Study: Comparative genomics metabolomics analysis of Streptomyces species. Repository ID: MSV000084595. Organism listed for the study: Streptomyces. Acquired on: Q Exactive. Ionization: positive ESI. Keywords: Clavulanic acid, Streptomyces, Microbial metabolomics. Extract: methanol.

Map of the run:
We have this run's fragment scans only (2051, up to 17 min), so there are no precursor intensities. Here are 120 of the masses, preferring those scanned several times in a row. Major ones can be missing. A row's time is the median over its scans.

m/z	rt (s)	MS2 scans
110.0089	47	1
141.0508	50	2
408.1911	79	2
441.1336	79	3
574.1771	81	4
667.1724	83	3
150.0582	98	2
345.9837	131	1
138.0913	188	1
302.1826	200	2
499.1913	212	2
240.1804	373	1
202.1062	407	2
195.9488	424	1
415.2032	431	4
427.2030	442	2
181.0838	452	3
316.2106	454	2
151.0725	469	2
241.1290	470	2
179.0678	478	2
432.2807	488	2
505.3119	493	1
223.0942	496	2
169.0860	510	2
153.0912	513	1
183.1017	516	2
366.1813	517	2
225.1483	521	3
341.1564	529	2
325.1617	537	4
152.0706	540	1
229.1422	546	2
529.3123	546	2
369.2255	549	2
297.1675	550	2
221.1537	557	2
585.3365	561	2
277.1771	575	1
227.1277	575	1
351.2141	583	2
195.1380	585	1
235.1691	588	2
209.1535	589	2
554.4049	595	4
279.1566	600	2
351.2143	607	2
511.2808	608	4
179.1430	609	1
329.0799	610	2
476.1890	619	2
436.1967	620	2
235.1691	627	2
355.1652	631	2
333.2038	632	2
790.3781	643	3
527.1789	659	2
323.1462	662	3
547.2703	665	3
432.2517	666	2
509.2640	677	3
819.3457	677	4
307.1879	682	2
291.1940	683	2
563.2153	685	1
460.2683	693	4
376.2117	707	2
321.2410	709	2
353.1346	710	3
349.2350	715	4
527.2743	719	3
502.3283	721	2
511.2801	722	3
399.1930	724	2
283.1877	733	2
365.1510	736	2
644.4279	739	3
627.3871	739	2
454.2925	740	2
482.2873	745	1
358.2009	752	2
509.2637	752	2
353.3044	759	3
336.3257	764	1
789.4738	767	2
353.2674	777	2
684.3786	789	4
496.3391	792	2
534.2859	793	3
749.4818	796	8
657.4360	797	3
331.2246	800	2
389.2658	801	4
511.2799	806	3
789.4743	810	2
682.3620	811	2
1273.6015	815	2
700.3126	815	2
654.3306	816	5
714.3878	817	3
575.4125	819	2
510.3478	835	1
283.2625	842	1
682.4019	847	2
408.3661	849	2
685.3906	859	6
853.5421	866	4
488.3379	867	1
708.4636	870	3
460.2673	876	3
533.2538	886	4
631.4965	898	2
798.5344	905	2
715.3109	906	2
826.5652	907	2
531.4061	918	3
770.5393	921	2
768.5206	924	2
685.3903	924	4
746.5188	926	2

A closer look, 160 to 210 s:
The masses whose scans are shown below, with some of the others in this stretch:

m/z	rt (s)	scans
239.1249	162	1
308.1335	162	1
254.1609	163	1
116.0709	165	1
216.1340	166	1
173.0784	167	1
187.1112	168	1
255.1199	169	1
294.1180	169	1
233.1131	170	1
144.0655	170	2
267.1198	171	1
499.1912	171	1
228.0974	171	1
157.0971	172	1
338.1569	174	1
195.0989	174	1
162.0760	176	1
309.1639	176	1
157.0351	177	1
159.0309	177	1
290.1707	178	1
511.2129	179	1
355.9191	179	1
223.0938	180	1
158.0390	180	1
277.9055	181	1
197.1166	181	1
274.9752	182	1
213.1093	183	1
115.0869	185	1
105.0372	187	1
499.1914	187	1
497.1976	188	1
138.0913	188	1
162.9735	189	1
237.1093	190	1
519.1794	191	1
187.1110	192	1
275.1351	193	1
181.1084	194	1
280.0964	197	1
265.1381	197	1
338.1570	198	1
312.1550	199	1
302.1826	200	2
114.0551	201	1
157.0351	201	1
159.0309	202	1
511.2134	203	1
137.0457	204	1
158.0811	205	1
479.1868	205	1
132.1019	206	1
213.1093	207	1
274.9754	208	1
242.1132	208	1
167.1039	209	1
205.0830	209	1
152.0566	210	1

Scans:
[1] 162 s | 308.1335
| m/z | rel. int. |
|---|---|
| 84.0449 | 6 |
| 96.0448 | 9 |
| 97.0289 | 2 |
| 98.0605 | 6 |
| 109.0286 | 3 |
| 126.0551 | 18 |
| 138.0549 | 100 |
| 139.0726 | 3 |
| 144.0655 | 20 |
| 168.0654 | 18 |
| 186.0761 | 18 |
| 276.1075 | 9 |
Ion C12H22NO8+, likely [M+H]+ of C12H21NO8; structure open. (p = 0.99). Likely class: Organooxygen compounds.
Annotated peaks:
  m/z 84.0449 C4H6NO+
  m/z 96.0448 C5H6NO+
  m/z 98.0605 C5H8NO+
  m/z 126.0551 C6H8NO2+
  m/z 138.0549 C7H8NO2+
  m/z 144.0655 C6H10NO3+
  m/z 168.0654 C8H10NO3+
  m/z 186.0761 C8H12NO4+
  m/z 276.1075 C11H18NO7+ (loss of CH4O)
Structure candidates for C12H21NO8 [M+H]+, most likely first:
  COC1OC(CO)C(O)C(OC(C)C(=O)O)C1NC(C)=O (0.47)
  other (0.53)

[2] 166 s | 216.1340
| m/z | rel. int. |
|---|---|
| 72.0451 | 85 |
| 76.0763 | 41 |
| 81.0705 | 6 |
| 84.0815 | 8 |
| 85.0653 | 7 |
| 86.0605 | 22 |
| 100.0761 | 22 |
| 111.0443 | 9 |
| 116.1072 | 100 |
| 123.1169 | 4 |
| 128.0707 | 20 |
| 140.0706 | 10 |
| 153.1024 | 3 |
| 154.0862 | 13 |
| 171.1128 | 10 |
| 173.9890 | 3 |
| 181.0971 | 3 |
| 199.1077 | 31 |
Ion C9H18N3O3+, likely [M+H]+ of C9H17N3O3; structure open. (p = 0.72).
Annotated peaks:
  m/z 72.0451 C3H6NO+
  m/z 76.0763 C3H10NO+
  m/z 81.0705 C6H9+
  m/z 84.0815 C5H10N+
  m/z 85.0653 C5H9O+
  m/z 86.0605 C4H8NO+
  m/z 100.0761 C5H10NO+
  m/z 111.0443 C6H7O2+
  m/z 116.1072 C6H14NO+
  m/z 128.0707 C6H10NO2+ (loss of C3H8N2O)
  m/z 140.0706 C7H10NO2+ (loss of C2H8N2O)
  m/z 154.0862 C8H12NO2+ (loss of CH6N2O)
  m/z 171.1128 C8H15N2O2+ (loss of CH3NO)
  m/z 199.1077 C9H15N2O3+ (loss of NH3)

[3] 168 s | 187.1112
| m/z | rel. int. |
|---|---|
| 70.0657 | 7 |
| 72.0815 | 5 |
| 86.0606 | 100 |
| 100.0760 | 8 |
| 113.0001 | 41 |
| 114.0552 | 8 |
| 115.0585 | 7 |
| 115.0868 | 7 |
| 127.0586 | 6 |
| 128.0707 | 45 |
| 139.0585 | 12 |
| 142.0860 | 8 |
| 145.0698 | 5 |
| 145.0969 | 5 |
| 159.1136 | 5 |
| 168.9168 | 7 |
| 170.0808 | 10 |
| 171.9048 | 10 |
No confident match or formula.

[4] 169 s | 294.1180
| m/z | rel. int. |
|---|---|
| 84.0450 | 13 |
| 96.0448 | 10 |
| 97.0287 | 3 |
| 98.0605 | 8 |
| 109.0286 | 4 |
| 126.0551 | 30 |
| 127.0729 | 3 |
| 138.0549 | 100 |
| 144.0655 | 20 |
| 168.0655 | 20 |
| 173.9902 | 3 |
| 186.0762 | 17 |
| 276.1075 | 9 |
Level 2: N-Acetylmuramic Acid | C11H19NO8 | [M+H]+ | C(C)(=O)NC1C(O)OC(CO)C(O)C1OC(C)C(=O)O.
Annotated peaks:
  m/z 84.0450 C4H6NO+
  m/z 96.0448 C5H6NO+
  m/z 97.0287 C5H5O2+
  m/z 98.0605 C5H8NO+
  m/z 109.0286 C6H5O2+
  m/z 126.0551 C6H8NO2+
  m/z 138.0549 C7H8NO2+
  m/z 144.0655 C6H10NO3+
  m/z 168.0655 C8H10NO3+
  m/z 186.0762 C8H12NO4+
  m/z 276.1075 C11H18NO7+ (loss of H2O)

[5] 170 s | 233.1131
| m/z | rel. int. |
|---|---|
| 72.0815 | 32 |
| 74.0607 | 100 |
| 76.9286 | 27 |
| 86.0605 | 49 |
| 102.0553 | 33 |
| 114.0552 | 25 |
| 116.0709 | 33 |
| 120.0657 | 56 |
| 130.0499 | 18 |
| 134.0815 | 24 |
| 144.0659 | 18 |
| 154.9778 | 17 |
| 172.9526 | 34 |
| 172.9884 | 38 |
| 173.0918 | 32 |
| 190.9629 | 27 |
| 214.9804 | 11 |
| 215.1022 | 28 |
Ion C9H17N2O5+, likely [M+H]+ of C9H16N2O5; structure open. (p = 0.97).
Annotated peaks:
  m/z 72.0815 C4H10N+
  m/z 74.0607 C3H8NO+
  m/z 86.0605 C4H8NO+
  m/z 102.0553 C4H8NO2+
  m/z 114.0552 C5H8NO2+
  m/z 116.0709 C5H10NO2+
  m/z 120.0657 C4H10NO3+
  m/z 130.0499 C5H8NO3+
  m/z 134.0815 C5H12NO3+ (loss of C4H5NO2)
  m/z 144.0659 C6H10NO3+ (loss of C3H7NO2)
  m/z 173.0918 C7H13N2O3+ (loss of C2H4O2)
  m/z 215.1022 C9H15N2O4+ (loss of H2O)

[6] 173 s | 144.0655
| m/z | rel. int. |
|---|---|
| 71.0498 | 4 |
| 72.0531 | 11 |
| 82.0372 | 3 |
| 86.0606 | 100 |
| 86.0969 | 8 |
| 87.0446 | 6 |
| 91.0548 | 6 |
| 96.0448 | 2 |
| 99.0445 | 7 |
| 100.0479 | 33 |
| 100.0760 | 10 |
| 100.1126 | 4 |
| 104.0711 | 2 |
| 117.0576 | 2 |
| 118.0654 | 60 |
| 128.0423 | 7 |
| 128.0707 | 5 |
The ion is C6H10NO3+. Some main peaks are unassigned, so the spectrum may be mixed.

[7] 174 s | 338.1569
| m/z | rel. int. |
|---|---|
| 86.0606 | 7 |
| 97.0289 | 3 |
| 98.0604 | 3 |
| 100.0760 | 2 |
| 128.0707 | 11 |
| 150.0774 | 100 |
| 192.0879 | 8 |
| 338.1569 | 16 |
Ion C13H20N7O4+, likely [M+H]+ of C13H19N7O4; structure open. (p = 0.82). Likely class: Purine nucleosides.
Annotated peaks:
  m/z 86.0606 C4H8NO+
  m/z 128.0707 C6H10NO2+
  m/z 192.0879 C8H10N5O+
  m/z 338.1569 C13H20N7O4+ precursor

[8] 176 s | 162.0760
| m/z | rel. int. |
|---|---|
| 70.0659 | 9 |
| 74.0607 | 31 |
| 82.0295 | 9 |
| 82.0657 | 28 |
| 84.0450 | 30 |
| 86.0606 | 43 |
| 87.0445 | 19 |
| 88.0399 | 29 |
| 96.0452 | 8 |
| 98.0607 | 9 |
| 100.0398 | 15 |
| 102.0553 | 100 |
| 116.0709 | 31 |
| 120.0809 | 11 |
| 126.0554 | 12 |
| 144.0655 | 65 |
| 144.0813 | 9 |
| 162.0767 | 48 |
The ion is C6H12NO4+. (p = 1.00).
Annotated peaks:
  m/z 70.0659 C4H8N+ (loss of C2H4O4)
  m/z 74.0607 C3H8NO+ (loss of C3H4O3)
  m/z 82.0295 C4H4NO+
  m/z 82.0657 C5H8N+ (loss of CH4O4)
  m/z 84.0450 C4H6NO+ (loss of C2H6O3)
  m/z 86.0606 C4H8NO+ (loss of C2H4O3)
  m/z 87.0445 C4H7O2+ (loss of C2H5NO2)
  m/z 88.0399 C3H6NO2+ (loss of C3H6O2)
  m/z 96.0452 C5H6NO+
  m/z 98.0607 C5H8NO+ (loss of CH2O2 + H2O)
  m/z 100.0398 C4H6NO2+ (loss of C2H6O2)
  m/z 102.0553 C4H8NO2+ (loss of C2H4O2)
  m/z 116.0709 C5H10NO2+ (loss of CH2O2)
  m/z 126.0554 C6H8NO2+ (loss of 2 H2O)
  m/z 144.0655 C6H10NO3+ (loss of H2O)
  m/z 162.0767 C6H12NO4+ precursor

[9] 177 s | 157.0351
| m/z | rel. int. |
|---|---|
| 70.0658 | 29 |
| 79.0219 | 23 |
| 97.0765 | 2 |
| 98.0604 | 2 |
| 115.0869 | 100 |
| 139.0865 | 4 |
Not annotated.

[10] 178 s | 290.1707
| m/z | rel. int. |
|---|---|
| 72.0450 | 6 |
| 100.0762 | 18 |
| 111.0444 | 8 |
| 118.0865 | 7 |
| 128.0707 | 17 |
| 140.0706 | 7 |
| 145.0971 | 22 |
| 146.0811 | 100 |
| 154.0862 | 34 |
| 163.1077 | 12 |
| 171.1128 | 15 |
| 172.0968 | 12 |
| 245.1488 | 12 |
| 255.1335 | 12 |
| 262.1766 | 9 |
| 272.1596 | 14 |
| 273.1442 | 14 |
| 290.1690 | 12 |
Ion C12H24N3O5+, likely [M+H]+ of C12H23N3O5; structure open. (p = 0.75). Likely class: Carboxylic acids and derivatives.
Annotated peaks:
  m/z 72.0450 C3H6NO+
  m/z 100.0762 C5H10NO+
  m/z 111.0444 C6H7O2+
  m/z 118.0865 C5H12NO2+
  m/z 128.0707 C6H10NO2+
  m/z 140.0706 C7H10NO2+
  m/z 145.0971 C6H13N2O2+
  m/z 146.0811 C6H12NO3+
  m/z 154.0862 C8H12NO2+
  m/z 163.1077 C6H15N2O3+
  m/z 171.1128 C8H15N2O2+
  m/z 172.0968 C8H14NO3+
  m/z 262.1766 C11H24N3O4+ (loss of CO)
  m/z 273.1442 C12H21N2O5+ (loss of NH3)
  m/z 290.1690 C12H24N3O5+ precursor

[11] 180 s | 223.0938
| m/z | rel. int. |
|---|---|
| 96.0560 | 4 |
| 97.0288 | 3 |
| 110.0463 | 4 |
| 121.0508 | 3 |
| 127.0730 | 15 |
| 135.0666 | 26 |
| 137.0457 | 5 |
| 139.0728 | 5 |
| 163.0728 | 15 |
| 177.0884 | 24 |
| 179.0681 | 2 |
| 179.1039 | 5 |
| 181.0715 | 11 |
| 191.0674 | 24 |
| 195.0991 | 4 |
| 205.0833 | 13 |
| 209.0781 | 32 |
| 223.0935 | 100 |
Ion C8H11N6O2+, likely [M+H]+ of C8H10N6O2; structure open. (p = 0.80).
Annotated peaks:
  m/z 96.0560 C4H6N3+
  m/z 121.0508 C5H5N4+
  m/z 135.0666 C6H7N4+ (loss of C2H4N2O2)
  m/z 137.0457 C5H5N4O+ (loss of C3H6N2O)
  m/z 163.0728 C6H7N6+ (loss of C2H4O2)
  m/z 177.0884 C7H9N6+ (loss of CH2O2)
  m/z 179.0681 C6H7N6O+ (loss of C2H4O)
  m/z 179.1039 C7H11N6+ (loss of CO2)
  m/z 191.0674 C7H7N6O+ (loss of CH4O)
  m/z 195.0991 C7H11N6O+ (loss of CO)
  m/z 205.0833 C8H9N6O+ (loss of H2O)
  m/z 209.0781 C7H9N6O2+ (loss of CH2)
  m/z 223.0935 C8H11N6O2+ precursor

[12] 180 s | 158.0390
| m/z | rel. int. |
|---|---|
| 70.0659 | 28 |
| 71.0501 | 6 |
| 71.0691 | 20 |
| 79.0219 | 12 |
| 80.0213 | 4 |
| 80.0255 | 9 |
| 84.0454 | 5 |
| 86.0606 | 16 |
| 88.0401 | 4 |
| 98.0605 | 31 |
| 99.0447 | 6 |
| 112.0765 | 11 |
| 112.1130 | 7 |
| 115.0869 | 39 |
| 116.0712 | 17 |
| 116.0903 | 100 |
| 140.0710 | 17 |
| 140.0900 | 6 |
Small ions: 99.0447 C5H7O2+, 98.0605 C5H8NO+, 70.0659 C4H8N+. Commonly read as 70.0659 (proline immonium), though other structures fit.

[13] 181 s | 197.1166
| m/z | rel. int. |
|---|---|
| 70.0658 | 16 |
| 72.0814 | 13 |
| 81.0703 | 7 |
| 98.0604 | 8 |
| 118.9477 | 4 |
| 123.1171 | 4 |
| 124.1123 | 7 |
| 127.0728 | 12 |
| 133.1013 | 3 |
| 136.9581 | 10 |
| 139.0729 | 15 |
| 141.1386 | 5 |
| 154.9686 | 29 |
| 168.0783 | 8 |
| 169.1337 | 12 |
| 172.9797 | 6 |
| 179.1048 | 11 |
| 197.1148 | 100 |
Neutral losses: CH2O2 + H2O to 133.1013, C2H2O3 to 123.1171. Small ions: 133.1013 C10H13+, 124.1123 C8H14N+, 123.1171 C9H15+, 81.0703 C6H9+, 72.0814 C4H10N+.

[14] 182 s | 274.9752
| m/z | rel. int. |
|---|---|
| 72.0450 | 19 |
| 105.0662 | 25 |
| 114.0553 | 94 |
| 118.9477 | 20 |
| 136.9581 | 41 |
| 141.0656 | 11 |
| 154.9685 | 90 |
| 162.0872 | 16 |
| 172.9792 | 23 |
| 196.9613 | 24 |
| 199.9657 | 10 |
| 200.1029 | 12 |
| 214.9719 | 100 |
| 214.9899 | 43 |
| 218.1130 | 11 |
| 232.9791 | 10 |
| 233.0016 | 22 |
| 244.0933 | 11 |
Small ions: 72.0450 C3H6NO+.

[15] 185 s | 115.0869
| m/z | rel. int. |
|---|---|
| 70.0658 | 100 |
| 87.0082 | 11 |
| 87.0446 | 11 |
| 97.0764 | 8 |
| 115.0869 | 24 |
The ion is C5H11N2O+. (p = 1.00).
Annotated peaks:
  m/z 70.0658 C4H8N+ (loss of CH3NO)
  m/z 97.0764 C5H9N2+ (loss of H2O)
  m/z 115.0869 C5H11N2O+ precursor
Structure candidates, most likely first:
  3-aminopiperidin-2-one, NC1CCCNC1=O as [M+H]+ (0.18)
  Ornithine, NCCCC(N)C(=O)O as [M+H-H2O]+ (0.10)
  other (0.72)

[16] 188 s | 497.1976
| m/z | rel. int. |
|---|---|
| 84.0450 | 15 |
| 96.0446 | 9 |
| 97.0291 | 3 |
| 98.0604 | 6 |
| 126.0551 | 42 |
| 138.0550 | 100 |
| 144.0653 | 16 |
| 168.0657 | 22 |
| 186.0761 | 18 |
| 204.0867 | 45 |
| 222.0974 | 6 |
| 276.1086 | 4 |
[M+H]+, C19H32N2O13, CC(=O)NC1C(OC2C(CO)OC(O)C(NC(C)=O)C2OC(C)C(=O)O)OC(CO)C(O)C1O, (NAG)(NAM)-None [level 2]. (Organooxygen compounds).
Annotated peaks:
  m/z 84.0450 C4H6NO+
  m/z 98.0604 C5H8NO+
  m/z 126.0551 C6H8NO2+
  m/z 138.0550 C7H8NO2+
  m/z 144.0653 C6H10NO3+
  m/z 168.0657 C8H10NO3+
  m/z 186.0761 C8H12NO4+
  m/z 204.0867 C8H14NO5+ HexNAc oxonium
  m/z 276.1086 C11H18NO7+ from *C1C(CO)OC(O)C(NC(C)=O)C1OC(C)C(=O)O

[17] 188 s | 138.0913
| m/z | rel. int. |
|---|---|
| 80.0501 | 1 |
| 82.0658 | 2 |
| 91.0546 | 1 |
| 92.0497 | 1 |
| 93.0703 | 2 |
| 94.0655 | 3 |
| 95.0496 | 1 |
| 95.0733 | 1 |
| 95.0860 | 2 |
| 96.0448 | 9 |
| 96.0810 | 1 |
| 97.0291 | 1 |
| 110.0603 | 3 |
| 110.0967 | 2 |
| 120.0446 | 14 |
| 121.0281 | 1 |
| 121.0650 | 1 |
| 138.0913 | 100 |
The ion is C8H12NO+. (p = 1.00).
Annotated peaks:
  m/z 80.0501 C5H6N+ (loss of C3H6O)
  m/z 82.0658 C5H8N+ (loss of C3H4O)
  m/z 91.0546 C7H7+ (loss of CH5NO)
  m/z 92.0497 C6H6N+ (loss of C2H6O)
  m/z 93.0703 C7H9+ (loss of CH3NO)
  m/z 94.0655 C6H8N+ (loss of C2H4O)
  m/z 95.0496 C6H7O+ (loss of C2H5N)
  m/z 95.0860 C7H11+ (loss of HNCO)
  m/z 96.0448 C5H6NO+ (loss of C3H6)
  m/z 96.0810 C6H10N+ (loss of C2H2O)
  m/z 110.0603 C6H8NO+ (loss of C2H4)
  m/z 110.0967 C7H12N+ (loss of CO)
  m/z 121.0650 C8H9O+ (loss of NH3)
  m/z 138.0913 C8H12NO+ precursor

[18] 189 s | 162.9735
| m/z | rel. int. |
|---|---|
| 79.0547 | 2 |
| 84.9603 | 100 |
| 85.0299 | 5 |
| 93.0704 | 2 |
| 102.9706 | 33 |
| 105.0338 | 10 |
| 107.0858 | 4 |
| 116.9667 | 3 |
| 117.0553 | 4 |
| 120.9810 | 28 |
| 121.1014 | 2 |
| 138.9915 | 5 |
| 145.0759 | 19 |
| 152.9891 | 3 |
Likely calcium adduct ion: CaC3H7O3S+. (p = 0.65)

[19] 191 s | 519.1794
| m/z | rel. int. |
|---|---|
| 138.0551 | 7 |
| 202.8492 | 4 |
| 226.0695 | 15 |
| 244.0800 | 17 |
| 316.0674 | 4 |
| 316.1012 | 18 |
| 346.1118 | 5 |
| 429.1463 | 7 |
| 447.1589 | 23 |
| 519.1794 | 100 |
Elutes with scan 16, and the two masses fit one molecule, C19H32N2O13, as [M+H]+ there and [M+Na]+ here. [M+Na]+ of C19H32N2O13, probably (NAG)(NAM)-None, CC(=O)NC1C(OC2C(CO)OC(O)C(NC(C)=O)C2OC(C)C(=O)O)OC(CO)C(O)C1O. (p = 0.73). Likely class: Organooxygen compounds.
Annotated peaks:
  m/z 138.0551 C7H8NO2+
  m/z 226.0695 C8H13NNaO5+
  m/z 244.0800 C8H15NNaO6+
  m/z 316.0674 C12H14NO9+
  m/z 316.1012 C11H19NNaO8+
  m/z 346.1118 C12H21NNaO9+
  m/z 447.1589 C16H28N2NaO11+ (loss of C3H4O2)
  m/z 519.1794 C19H32N2NaO13+ precursor
Structure candidates for C19H32N2O13 [M+Na]+, most likely first:
  (NAG)(NAM)-None, CC(=O)NC1C(OC2C(CO)OC(O)C(NC(C)=O)C2OC(C)C(=O)O)OC(CO)C(O)C1O (0.73)
  CC(=O)NC(C=O)C(OC(C)C(=O)O)C(OC1OC(CO)C(O)C(O)C1NC(C)=O)C(O)CO (0.10)
  beta-MurNAc-(1->4)-GlcpNAc, CC(=O)NC1C(O)OC(CO)C(OC2OC(CO)C(O)C(OC(C)C(=O)O)C2NC(C)=O)C1O (0.03)
  other (0.14)

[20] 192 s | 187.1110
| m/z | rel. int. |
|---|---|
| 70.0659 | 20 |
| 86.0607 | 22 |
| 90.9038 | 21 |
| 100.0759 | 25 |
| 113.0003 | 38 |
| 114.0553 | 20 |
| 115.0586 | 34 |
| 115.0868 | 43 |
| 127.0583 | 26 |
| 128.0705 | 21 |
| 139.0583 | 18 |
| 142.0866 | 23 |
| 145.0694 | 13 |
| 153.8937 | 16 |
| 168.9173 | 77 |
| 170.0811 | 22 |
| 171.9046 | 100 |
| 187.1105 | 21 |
Unknown.

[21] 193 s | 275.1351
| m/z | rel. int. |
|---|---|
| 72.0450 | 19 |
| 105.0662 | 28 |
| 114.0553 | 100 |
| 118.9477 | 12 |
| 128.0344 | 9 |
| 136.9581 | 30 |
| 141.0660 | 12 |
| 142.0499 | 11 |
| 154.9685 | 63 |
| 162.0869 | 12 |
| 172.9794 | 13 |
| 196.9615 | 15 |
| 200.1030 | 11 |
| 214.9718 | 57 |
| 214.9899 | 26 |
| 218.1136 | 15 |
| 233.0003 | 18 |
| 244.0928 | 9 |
Neutral losses: C2H5NO2 to 200.1030. Small ions: 142.0499 C6H8NO3+, 141.0660 C6H9N2O2+, 128.0344 C5H6NO3+, 114.0553 C5H8NO2+, 105.0662 C3H9N2O2+, 72.0450 C3H6NO+.

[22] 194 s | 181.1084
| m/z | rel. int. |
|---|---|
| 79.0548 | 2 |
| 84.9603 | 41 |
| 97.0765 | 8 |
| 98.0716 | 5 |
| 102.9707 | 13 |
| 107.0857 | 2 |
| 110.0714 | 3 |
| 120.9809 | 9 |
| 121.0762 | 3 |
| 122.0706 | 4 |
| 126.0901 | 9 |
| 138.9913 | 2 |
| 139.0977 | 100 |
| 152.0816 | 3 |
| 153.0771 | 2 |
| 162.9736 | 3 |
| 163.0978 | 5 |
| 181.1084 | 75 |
Ion C8H13N4O+, likely [M+H]+ of C8H12N4O; structure open. (p = 0.91).
Annotated peaks:
  m/z 97.0765 C5H9N2+ (loss of C3H4N2O)
  m/z 98.0716 C4H8N3+ (loss of C4H5NO)
  m/z 139.0977 C6H11N4+ (loss of C2H2O)
  m/z 163.0978 C8H11N4+ (loss of H2O)
  m/z 181.1084 C8H13N4O+ precursor

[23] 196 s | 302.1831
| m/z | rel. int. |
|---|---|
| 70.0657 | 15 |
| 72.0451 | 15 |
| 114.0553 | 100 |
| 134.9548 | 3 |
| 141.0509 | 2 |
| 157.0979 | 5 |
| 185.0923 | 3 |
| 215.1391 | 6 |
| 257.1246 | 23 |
Small ions: 114.0553 C5H8NO2+, 72.0451 C3H6NO+, 70.0657 C4H8N+.

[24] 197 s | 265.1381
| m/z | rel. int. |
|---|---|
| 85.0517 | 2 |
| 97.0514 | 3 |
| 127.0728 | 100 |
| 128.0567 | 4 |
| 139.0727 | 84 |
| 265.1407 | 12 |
[M+H]+ of C7H12N12; a weak lead is Nc1nc(N)nc(NCNc2nc(N)nc(N)n2)n1 or something close to it. (p = 0.51).
Structure candidates for C7H12N12 [M+H]+, most likely first:
  Nc1nc(N)nc(NCNc2nc(N)nc(N)n2)n1 (0.42)
  other (0.58)

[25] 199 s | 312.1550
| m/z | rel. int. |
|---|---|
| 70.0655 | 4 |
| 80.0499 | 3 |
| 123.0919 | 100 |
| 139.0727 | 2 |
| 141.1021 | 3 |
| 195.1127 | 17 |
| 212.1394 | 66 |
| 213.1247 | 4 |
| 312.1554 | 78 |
Best ion formula, uncertain: C14H22N3O5+. This ion alone may not settle the call. (p = 0.54).
Annotated peaks:
  m/z 70.0655 C4H8N+
  m/z 123.0919 C7H11N2+
  m/z 195.1127 C10H15N2O2+
  m/z 212.1394 C10H18N3O2+
  m/z 213.1247 C10H17N2O3+ (loss of C4H5NO2)
  m/z 312.1554 C14H22N3O5+ precursor

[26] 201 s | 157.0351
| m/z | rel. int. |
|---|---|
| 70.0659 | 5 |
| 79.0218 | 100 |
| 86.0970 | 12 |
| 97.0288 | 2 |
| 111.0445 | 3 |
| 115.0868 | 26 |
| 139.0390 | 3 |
The ion at 79.0218 would be the monomer if this is a proton-bound dimer.

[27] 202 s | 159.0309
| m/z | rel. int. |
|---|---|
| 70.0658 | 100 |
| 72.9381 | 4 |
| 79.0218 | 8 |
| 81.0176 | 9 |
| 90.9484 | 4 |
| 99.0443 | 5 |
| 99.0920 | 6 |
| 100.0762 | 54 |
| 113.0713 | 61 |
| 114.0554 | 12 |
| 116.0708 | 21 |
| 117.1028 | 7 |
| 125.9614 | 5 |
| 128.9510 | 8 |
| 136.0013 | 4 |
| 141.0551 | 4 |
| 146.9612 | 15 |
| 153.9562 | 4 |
Small ions: 99.0443 C5H7O2+, 70.0658 C4H8N+. Commonly read as 70.0658 (proline immonium), though other structures fit.

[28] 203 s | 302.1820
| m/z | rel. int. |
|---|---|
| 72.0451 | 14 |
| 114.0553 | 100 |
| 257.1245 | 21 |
Neutral losses: C2H7N to 257.1245. Small ions: 72.0451 C3H6NO+.

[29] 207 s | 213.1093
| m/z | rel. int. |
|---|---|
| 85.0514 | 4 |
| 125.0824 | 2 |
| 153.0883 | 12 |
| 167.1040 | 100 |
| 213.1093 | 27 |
Ion C7H13N6O2+, likely [M+H]+ of C7H12N6O2; structure open. (p = 1.00).
Annotated peaks:
  m/z 167.1040 C6H11N6+ (loss of CH2O2)
  m/z 213.1093 C7H13N6O2+ precursor
Structure candidates for C7H12N6O2 [M+H]+, most likely first:
  CCC(Nc1nc(N)nc(N)n1)C(=O)O (in silico) (0.15)
  CC(C)(Nc1nc(N)nc(N)n1)C(=O)O (in silico) (0.03)
  other (0.82)

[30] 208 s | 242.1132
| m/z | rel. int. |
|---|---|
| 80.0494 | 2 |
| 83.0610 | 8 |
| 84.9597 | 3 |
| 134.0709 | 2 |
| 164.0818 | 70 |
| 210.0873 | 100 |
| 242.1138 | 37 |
Ion C10H16N3O4+, likely [M+H]+ of C10H15N3O4; structure open. (p = 0.99).
Annotated peaks:
  m/z 83.0610 C4H7N2+
  m/z 164.0818 C8H10N3O+ (loss of C2H6O3)
  m/z 210.0873 C9H12N3O3+ (loss of CH4O)
  m/z 242.1138 C10H16N3O4+ precursor

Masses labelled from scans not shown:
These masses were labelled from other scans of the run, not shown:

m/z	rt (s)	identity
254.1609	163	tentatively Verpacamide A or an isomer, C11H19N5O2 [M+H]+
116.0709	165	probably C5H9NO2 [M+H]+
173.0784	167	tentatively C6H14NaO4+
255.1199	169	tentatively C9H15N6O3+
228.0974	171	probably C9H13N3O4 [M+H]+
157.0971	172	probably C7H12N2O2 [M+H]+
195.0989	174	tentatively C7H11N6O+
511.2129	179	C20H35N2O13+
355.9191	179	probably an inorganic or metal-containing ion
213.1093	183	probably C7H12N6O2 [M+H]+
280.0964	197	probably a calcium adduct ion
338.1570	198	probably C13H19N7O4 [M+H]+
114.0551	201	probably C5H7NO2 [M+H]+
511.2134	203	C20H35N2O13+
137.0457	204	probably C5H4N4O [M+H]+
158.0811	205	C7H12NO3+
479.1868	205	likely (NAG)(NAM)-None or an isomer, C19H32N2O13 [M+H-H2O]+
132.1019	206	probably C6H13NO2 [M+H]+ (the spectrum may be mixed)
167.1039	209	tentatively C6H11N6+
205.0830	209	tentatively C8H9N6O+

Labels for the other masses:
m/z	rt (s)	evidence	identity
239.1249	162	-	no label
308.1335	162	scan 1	probably C12H21NO8 [M+H]+
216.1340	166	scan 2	probably C9H17N3O3 [M+H]+
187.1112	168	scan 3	no label
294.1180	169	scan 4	putatively N-Acetylmuramic Acid, C11H19NO8 [M+H]+
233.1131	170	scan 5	probably C9H16N2O5 [M+H]+
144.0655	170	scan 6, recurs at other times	probably C6H10NO3+ (the spectrum may be mixed) (perhaps background, or a peak's tail)
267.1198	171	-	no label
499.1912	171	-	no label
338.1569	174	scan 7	probably C13H19N7O4 [M+H]+
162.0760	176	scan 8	C6H12NO4+
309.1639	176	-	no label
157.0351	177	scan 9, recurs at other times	no label (perhaps background, or a peak's tail)
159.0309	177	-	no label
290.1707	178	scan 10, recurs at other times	probably C12H23N3O5 [M+H]+ (perhaps background, or a peak's tail)
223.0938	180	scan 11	probably C8H10N6O2 [M+H]+
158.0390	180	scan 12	no label
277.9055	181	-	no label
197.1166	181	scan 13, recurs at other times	no label (perhaps background, or a peak's tail)
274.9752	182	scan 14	no label
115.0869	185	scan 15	C5H11N2O+
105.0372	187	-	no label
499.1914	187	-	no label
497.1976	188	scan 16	putatively (NAG)(NAM)-None, C19H32N2O13 [M+H]+
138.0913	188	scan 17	C8H12NO+
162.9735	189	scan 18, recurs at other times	probably a calcium adduct ion (perhaps background, or a peak's tail)
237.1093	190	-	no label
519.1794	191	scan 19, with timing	probably [M+Na]+ of the molecule that gives 497.1976 (putatively (NAG)(NAM)-None)
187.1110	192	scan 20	no label
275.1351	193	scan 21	no label
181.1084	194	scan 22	probably C8H12N4O [M+H]+
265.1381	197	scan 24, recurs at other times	tentatively Nc1nc(N)nc(NCNc2nc(N)nc(N)n2)n1 or an isomer, C7H12N12 [M+H]+, usually a lab contaminant (perhaps background, or a peak's tail)
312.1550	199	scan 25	tentatively C14H22N3O5+
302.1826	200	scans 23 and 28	no label
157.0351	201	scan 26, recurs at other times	no label (perhaps background, or a peak's tail)
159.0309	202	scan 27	no label
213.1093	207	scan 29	probably C7H12N6O2 [M+H]+
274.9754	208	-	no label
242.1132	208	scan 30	probably C10H15N3O4 [M+H]+
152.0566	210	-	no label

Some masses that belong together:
- At 188 s, 2 masses probably come from one molecule, putatively (NAG)(NAM)-None (C19H32N2O13): 497.1976 [M+H]+ and 519.1794 [M+Na]+.